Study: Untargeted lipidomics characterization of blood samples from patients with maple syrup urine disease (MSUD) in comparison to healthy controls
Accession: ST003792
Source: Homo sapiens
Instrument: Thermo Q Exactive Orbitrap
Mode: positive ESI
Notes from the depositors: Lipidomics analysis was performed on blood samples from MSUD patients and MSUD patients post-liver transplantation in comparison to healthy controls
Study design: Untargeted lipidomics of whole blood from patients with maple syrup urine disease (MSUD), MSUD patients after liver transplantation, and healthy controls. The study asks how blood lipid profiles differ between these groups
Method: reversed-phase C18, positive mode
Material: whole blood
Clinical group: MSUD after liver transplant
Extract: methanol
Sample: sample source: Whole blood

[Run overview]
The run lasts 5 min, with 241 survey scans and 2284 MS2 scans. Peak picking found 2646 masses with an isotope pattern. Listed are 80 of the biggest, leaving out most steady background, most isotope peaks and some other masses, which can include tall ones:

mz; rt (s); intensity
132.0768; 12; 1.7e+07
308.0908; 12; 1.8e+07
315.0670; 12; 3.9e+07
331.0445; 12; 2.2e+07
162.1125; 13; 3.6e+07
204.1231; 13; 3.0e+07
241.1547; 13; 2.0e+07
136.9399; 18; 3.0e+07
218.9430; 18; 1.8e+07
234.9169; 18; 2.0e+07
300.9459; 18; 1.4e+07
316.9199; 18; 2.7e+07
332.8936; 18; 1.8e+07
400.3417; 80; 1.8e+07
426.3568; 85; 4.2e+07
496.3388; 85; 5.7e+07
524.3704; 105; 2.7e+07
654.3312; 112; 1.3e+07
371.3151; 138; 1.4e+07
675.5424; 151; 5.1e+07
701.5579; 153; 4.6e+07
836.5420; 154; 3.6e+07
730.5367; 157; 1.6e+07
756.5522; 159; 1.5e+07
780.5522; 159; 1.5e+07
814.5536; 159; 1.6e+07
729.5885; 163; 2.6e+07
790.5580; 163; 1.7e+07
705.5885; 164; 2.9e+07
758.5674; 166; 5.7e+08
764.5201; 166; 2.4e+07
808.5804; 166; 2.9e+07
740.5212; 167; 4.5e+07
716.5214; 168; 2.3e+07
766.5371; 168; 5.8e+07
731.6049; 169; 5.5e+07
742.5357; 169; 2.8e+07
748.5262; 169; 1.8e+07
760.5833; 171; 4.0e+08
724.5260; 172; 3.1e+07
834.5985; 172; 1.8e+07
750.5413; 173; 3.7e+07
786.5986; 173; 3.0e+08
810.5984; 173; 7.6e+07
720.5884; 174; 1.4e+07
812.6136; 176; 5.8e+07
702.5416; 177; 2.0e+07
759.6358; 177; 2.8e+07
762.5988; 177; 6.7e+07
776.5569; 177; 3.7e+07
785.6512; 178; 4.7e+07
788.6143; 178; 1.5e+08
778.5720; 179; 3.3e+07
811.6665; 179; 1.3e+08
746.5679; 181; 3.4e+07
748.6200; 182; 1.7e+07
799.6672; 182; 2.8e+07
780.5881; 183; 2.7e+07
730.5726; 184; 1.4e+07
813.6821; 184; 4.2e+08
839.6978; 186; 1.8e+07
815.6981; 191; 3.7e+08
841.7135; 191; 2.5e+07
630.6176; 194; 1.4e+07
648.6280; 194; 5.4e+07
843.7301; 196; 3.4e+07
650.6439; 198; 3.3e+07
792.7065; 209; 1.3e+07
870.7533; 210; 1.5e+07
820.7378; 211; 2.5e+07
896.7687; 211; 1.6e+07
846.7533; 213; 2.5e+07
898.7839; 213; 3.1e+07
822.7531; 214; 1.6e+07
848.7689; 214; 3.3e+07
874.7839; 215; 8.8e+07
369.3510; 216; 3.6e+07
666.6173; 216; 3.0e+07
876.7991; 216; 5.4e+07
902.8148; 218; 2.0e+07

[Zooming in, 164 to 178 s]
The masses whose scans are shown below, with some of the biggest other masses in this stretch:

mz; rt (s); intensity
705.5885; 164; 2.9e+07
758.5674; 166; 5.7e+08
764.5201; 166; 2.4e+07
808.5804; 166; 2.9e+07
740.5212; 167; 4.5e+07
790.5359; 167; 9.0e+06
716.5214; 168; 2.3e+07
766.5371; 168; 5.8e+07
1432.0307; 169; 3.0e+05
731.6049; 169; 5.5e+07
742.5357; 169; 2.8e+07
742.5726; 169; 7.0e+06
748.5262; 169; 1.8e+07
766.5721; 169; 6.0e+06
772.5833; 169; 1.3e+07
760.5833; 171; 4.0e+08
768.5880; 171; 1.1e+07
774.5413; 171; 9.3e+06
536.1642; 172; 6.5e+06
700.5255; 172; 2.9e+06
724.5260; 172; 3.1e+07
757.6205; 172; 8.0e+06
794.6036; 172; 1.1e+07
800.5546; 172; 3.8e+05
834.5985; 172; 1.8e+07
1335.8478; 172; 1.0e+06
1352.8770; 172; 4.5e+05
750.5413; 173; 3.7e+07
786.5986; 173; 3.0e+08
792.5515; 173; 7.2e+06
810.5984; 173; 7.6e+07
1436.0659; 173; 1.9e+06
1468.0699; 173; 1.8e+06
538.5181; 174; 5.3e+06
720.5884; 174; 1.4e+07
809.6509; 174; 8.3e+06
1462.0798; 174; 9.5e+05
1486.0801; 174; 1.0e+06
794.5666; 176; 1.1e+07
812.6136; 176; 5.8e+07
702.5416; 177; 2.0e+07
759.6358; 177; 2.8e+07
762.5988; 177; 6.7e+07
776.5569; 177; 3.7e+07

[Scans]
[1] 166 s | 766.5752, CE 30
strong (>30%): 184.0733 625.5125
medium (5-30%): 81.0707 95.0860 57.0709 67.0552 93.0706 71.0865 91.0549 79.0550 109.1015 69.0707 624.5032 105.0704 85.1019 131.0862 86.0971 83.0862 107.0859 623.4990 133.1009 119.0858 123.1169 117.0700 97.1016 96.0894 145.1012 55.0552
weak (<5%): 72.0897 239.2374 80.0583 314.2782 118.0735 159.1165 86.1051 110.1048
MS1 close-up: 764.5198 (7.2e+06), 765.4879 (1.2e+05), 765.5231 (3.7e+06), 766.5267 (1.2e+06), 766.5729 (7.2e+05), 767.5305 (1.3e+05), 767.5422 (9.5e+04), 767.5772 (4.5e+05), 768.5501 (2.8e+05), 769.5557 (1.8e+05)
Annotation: Tentative composition C44H81NO7P+. The spectrum may be mixed.
Annotated peaks: m/z 55.0552 C4H7+; m/z 57.0709 C4H9+; m/z 67.0552 C5H7+; m/z 69.0707 C5H9+; m/z 71.0865 C5H11+; m/z 79.0550 C6H7+; m/z 81.0707 C6H9+; m/z 83.0862 C6H11+; m/z 85.1019 C6H13+; m/z 86.0971 C5H12N+; m/z 91.0549 C7H7+; m/z 93.0706 C7H9+; m/z 95.0860 C7H11+; m/z 97.1016 C7H13+; m/z 105.0704 C8H9+; m/z 107.0859 C8H11+; m/z 109.1015 C8H13+; m/z 117.0700 C9H9+; m/z 119.0858 C9H11+; m/z 123.1169 C9H15+; m/z 131.0862 C10H11+; m/z 133.1009 C10H13+; m/z 145.1012 C11H13+; m/z 184.0733 C5H15NO4P+; m/z 239.2374 C16H31O+

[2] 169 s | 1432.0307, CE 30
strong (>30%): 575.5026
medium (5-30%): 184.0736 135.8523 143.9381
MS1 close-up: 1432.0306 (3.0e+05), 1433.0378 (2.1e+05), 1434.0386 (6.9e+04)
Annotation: Ion formula C78H149N2O16P2+; adduct and structure open. Another ion of the same compound would help confirm this. Much of the strong signal is not assigned to this ion.

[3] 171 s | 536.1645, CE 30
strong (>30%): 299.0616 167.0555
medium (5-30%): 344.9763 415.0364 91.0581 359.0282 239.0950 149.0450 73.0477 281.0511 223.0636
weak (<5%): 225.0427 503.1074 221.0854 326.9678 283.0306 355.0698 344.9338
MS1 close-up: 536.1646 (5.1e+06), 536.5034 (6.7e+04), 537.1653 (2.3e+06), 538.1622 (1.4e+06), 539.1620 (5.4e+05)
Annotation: Reads as siloxane background ion.

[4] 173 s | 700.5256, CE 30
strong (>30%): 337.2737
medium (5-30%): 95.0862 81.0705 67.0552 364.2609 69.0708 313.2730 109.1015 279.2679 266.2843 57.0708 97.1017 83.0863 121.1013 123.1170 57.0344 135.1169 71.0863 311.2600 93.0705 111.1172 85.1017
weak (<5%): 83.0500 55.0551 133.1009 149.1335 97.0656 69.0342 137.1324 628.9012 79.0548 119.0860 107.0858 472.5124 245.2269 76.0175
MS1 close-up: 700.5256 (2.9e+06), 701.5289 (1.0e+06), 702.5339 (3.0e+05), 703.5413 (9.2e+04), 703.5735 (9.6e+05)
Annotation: Ion formula C39H75NO7P+; adduct and structure open. Likely class: Glycerophospholipids.
Annotated peaks: m/z 55.0551 C4H7+; m/z 57.0344 C3H5O+; m/z 57.0708 C4H9+; m/z 67.0552 C5H7+; m/z 69.0342 C4H5O+; m/z 69.0708 C5H9+; m/z 71.0863 C5H11+; m/z 79.0548 C6H7+; m/z 81.0705 C6H9+; m/z 83.0500 C5H7O+; m/z 83.0863 C6H11+; m/z 85.1017 C6H13+; m/z 93.0705 C7H9+; m/z 95.0862 C7H11+; m/z 97.0656 C6H9O+; m/z 97.1017 C7H13+; m/z 109.1015 C8H13+; m/z 111.1172 C8H15+; m/z 119.0860 C9H11+; m/z 121.1013 C9H13+; m/z 123.1170 C9H15+; m/z 133.1009 C10H13+; m/z 135.1169 C10H15+; m/z 137.1324 C10H17+; m/z 149.1335 C11H17+; m/z 266.2843 C18H36N+; m/z 311.2600 C19H35O3+; m/z 337.2737 C21H37O3+; m/z 364.2609 C18H39NO4P+

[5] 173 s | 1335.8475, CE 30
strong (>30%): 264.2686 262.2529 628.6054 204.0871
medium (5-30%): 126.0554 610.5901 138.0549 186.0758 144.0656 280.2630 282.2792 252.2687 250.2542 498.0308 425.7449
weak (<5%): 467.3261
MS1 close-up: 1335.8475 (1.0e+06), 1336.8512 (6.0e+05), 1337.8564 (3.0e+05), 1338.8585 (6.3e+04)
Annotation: Likely formula C68H122N2O23 ([M+H]+, ion C68H123N2O23+). Likely class: Sphingolipids.
Annotated peaks: m/z 126.0554 C6H8NO2+; m/z 138.0549 C7H8NO2+; m/z 144.0656 C6H10NO3+; m/z 204.0871 C8H14NO5+; m/z 250.2542 C17H32N+; m/z 252.2687 C17H34N+; m/z 262.2529 C18H32N+; m/z 264.2686 C18H34N+; m/z 282.2792 C18H36NO+; m/z 498.0308 C22H12NO13+

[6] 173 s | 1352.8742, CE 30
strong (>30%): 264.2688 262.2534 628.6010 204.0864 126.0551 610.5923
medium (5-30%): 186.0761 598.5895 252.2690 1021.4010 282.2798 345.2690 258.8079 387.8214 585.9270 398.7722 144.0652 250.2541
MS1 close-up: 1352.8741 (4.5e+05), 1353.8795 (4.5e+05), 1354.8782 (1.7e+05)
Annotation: [M+H]+ of C68H125N3O23; a weak lead is CCCCCCCCCCCCCC=CC(O)C(COC1OC(CO)C(OC2OC(CO)C(OC3OC(CO)C(O)C(O)C3NC(C)=O)C(OC3OC(CO)C(O)C(O)C3NC(C)=O)C2O)C(O)C1O)NC(=O)CCCCCCCCCCCCCCCCCCCCC or something close to it.
Annotated peaks: m/z 126.0551 C6H8NO2+; m/z 144.0652 C6H10NO3+; m/z 186.0761 C8H12NO4+; m/z 250.2541 C17H32N+; m/z 252.2690 C17H34N+; m/z 262.2534 C18H32N+; m/z 264.2688 C18H34N+; m/z 282.2798 C18H36NO+; m/z 345.2690 C22H35NO2+•

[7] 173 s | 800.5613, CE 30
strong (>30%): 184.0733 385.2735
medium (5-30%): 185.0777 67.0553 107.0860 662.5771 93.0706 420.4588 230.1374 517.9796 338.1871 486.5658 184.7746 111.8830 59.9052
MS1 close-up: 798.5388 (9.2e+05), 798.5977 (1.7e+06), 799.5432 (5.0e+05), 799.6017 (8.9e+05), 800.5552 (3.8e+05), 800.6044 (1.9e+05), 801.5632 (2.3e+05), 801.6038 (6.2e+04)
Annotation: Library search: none. Formula: undetermined.

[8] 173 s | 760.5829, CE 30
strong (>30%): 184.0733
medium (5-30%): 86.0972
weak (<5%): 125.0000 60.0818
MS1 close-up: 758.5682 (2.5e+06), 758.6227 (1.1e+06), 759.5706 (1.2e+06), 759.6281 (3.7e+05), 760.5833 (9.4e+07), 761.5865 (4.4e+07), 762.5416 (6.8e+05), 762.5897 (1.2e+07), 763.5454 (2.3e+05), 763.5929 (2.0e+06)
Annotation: Likely formula C42H82NO8P ([M+H]+, ion C42H83NO8P+).
Annotated peaks: m/z 86.0972 C5H12N+; m/z 184.0733 C5H15NO4P+

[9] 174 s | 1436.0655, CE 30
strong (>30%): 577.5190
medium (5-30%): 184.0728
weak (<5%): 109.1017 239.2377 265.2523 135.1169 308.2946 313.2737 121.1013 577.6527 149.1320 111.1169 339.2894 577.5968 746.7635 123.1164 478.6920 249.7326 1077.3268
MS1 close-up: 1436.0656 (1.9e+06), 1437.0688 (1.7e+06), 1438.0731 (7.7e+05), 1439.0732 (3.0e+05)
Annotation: Tentative composition C78H153N2O16P2+. Another ion of the same compound would help confirm this. Much of the strong signal is not assigned to this ion.

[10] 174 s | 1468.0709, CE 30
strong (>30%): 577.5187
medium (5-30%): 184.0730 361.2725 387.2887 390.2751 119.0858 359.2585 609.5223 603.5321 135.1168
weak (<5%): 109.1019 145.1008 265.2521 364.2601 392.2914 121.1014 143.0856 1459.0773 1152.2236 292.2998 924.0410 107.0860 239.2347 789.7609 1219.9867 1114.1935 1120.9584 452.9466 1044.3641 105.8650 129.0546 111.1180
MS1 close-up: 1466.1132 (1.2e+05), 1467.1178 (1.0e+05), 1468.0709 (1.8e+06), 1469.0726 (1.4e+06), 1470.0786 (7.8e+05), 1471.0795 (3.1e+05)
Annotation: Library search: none. Formula: undetermined.

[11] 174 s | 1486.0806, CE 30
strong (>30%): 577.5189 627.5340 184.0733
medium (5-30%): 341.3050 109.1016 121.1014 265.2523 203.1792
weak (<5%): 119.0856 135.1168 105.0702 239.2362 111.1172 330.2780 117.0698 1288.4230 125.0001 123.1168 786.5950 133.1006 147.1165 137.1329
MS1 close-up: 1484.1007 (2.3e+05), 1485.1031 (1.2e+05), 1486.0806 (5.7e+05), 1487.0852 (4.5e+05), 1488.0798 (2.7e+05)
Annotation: Ion formula C80H156N2NaO16P2+; adduct and structure open. Another ion of the same compound would help confirm this. Much of the strong signal is not assigned to this ion.

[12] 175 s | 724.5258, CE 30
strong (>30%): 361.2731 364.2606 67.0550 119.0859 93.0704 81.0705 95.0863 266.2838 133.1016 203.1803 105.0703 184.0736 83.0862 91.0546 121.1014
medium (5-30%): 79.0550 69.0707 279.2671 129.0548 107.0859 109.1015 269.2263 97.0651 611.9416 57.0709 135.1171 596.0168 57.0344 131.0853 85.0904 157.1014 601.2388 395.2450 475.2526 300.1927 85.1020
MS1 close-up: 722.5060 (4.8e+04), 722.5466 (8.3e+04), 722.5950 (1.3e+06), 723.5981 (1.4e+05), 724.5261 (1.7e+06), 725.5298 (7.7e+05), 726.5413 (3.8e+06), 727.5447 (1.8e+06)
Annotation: Ion formula C41H75NO7P+; adduct and structure open.
Annotated peaks: m/z 57.0344 C3H5O+; m/z 57.0709 C4H9+; m/z 67.0550 C5H7+; m/z 69.0707 C5H9+; m/z 79.0550 C6H7+; m/z 81.0705 C6H9+; m/z 83.0862 C6H11+; m/z 85.1020 C6H13+; m/z 91.0546 C7H7+; m/z 93.0704 C7H9+; m/z 95.0863 C7H11+; m/z 97.0651 C6H9O+; m/z 105.0703 C8H9+; m/z 107.0859 C8H11+; m/z 109.1015 C8H13+; m/z 119.0859 C9H11+; m/z 121.1014 C9H13+; m/z 129.0548 C6H9O3+; m/z 131.0853 C10H11+; m/z 133.1016 C10H13+; m/z 135.1171 C10H15+; m/z 157.1014 C12H13+; m/z 184.0736 C5H15NO4P+; m/z 203.1803 C15H23+; m/z 269.2263 C20H29+; m/z 364.2606 C22H36O4+•

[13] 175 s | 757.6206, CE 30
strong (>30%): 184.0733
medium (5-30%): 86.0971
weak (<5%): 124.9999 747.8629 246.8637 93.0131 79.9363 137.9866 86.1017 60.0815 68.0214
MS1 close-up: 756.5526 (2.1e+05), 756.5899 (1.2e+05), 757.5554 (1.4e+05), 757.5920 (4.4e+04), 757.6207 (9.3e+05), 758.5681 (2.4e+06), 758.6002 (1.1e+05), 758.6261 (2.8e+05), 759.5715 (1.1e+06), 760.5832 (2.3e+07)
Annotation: SM 38:2;O2, C43H85N2O6P, [M+H]+; sphingomyelin by its class-specific fragments.
Annotated peaks: m/z 86.0971 C5H12N+; m/z 184.0733 C5H15NO4P+

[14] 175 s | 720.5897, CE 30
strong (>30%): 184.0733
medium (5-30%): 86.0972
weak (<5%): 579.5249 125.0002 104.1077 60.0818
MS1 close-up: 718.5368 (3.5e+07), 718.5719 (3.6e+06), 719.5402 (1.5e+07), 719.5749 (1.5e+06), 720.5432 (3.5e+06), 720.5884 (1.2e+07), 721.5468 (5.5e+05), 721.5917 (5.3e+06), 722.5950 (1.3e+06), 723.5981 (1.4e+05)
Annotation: ether phosphatidylcholine; PC O-32:0; C40H82NO7P; [M+H]+.
Annotated peaks: m/z 86.0972 C5H12N+; m/z 184.0733 C5H15NO4P+

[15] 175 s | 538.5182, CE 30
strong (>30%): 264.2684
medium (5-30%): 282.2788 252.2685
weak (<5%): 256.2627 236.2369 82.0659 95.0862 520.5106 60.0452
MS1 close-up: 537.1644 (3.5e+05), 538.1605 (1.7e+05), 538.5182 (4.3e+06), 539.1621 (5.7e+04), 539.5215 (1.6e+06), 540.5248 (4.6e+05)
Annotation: Fragments are those of a ceramide. Mass fits Cer 18:1;O2/16:0, C34H67NO3, as [M+H]+.
Annotated peaks: m/z 252.2685 C17H34N+

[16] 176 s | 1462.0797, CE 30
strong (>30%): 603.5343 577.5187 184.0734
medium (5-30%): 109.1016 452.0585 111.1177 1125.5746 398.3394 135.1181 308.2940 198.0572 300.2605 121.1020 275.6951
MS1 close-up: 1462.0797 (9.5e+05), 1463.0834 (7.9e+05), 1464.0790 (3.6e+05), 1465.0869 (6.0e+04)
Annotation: Ion formula C78H156N2NaO16P2+; adduct and structure open. Another ion of the same compound would help confirm this. Much of the strong signal is not assigned to this ion.

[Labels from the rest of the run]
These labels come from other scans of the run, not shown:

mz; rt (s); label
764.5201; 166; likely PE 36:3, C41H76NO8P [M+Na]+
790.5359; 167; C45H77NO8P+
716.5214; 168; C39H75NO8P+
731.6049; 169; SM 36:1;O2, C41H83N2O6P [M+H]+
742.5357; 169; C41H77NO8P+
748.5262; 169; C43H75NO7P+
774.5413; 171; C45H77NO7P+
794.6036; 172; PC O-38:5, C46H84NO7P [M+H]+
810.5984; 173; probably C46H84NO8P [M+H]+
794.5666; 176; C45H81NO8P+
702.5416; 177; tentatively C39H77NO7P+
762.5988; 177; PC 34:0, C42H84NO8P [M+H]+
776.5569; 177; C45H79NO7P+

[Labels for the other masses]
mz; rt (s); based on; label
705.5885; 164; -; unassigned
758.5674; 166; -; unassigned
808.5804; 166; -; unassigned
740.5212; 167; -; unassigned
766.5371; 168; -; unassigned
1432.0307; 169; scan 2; probably C78H149N2O16P2+ (the spectrum may be mixed)
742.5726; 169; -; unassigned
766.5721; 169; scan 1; tentatively C44H81NO7P+ (the spectrum may be mixed)
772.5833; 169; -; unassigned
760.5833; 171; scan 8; probably C42H82NO8P [M+H]+
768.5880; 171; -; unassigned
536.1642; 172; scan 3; probably a siloxane background ion
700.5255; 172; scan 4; C39H75NO7P+
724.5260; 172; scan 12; C41H75NO7P+
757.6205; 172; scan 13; SM 38:2;O2, C43H85N2O6P [M+H]+
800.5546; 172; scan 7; unassigned
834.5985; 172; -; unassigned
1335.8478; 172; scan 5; probably C68H122N2O23 [M+H]+
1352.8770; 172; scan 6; tentatively CCCCCCCCCCCCCC=CC(O)C(COC1OC(CO)C(OC2OC(CO)C(OC3OC(CO)C(O)C(O)C3NC(C)=O)C(OC3OC(CO)C(O)C(O)C3NC(C)=O)C2O)C(O)C1O)NC(=O)CCCCCCCCCCCCCCCCCCCCC or an isomer, C68H125N3O23 [M+H]+
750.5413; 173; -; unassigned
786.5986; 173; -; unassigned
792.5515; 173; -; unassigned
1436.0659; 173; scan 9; tentatively C78H153N2O16P2+ (the spectrum may be mixed)
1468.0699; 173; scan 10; unassigned
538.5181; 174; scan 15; Cer 18:1;O2/16:0, C34H67NO3 [M+H]+
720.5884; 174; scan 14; PC O-32:0, C40H82NO7P [M+H]+
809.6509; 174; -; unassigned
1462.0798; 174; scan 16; probably C78H156N2NaO16P2+ (the spectrum may be mixed)
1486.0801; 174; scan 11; probably C80H156N2NaO16P2+ (the spectrum may be mixed)
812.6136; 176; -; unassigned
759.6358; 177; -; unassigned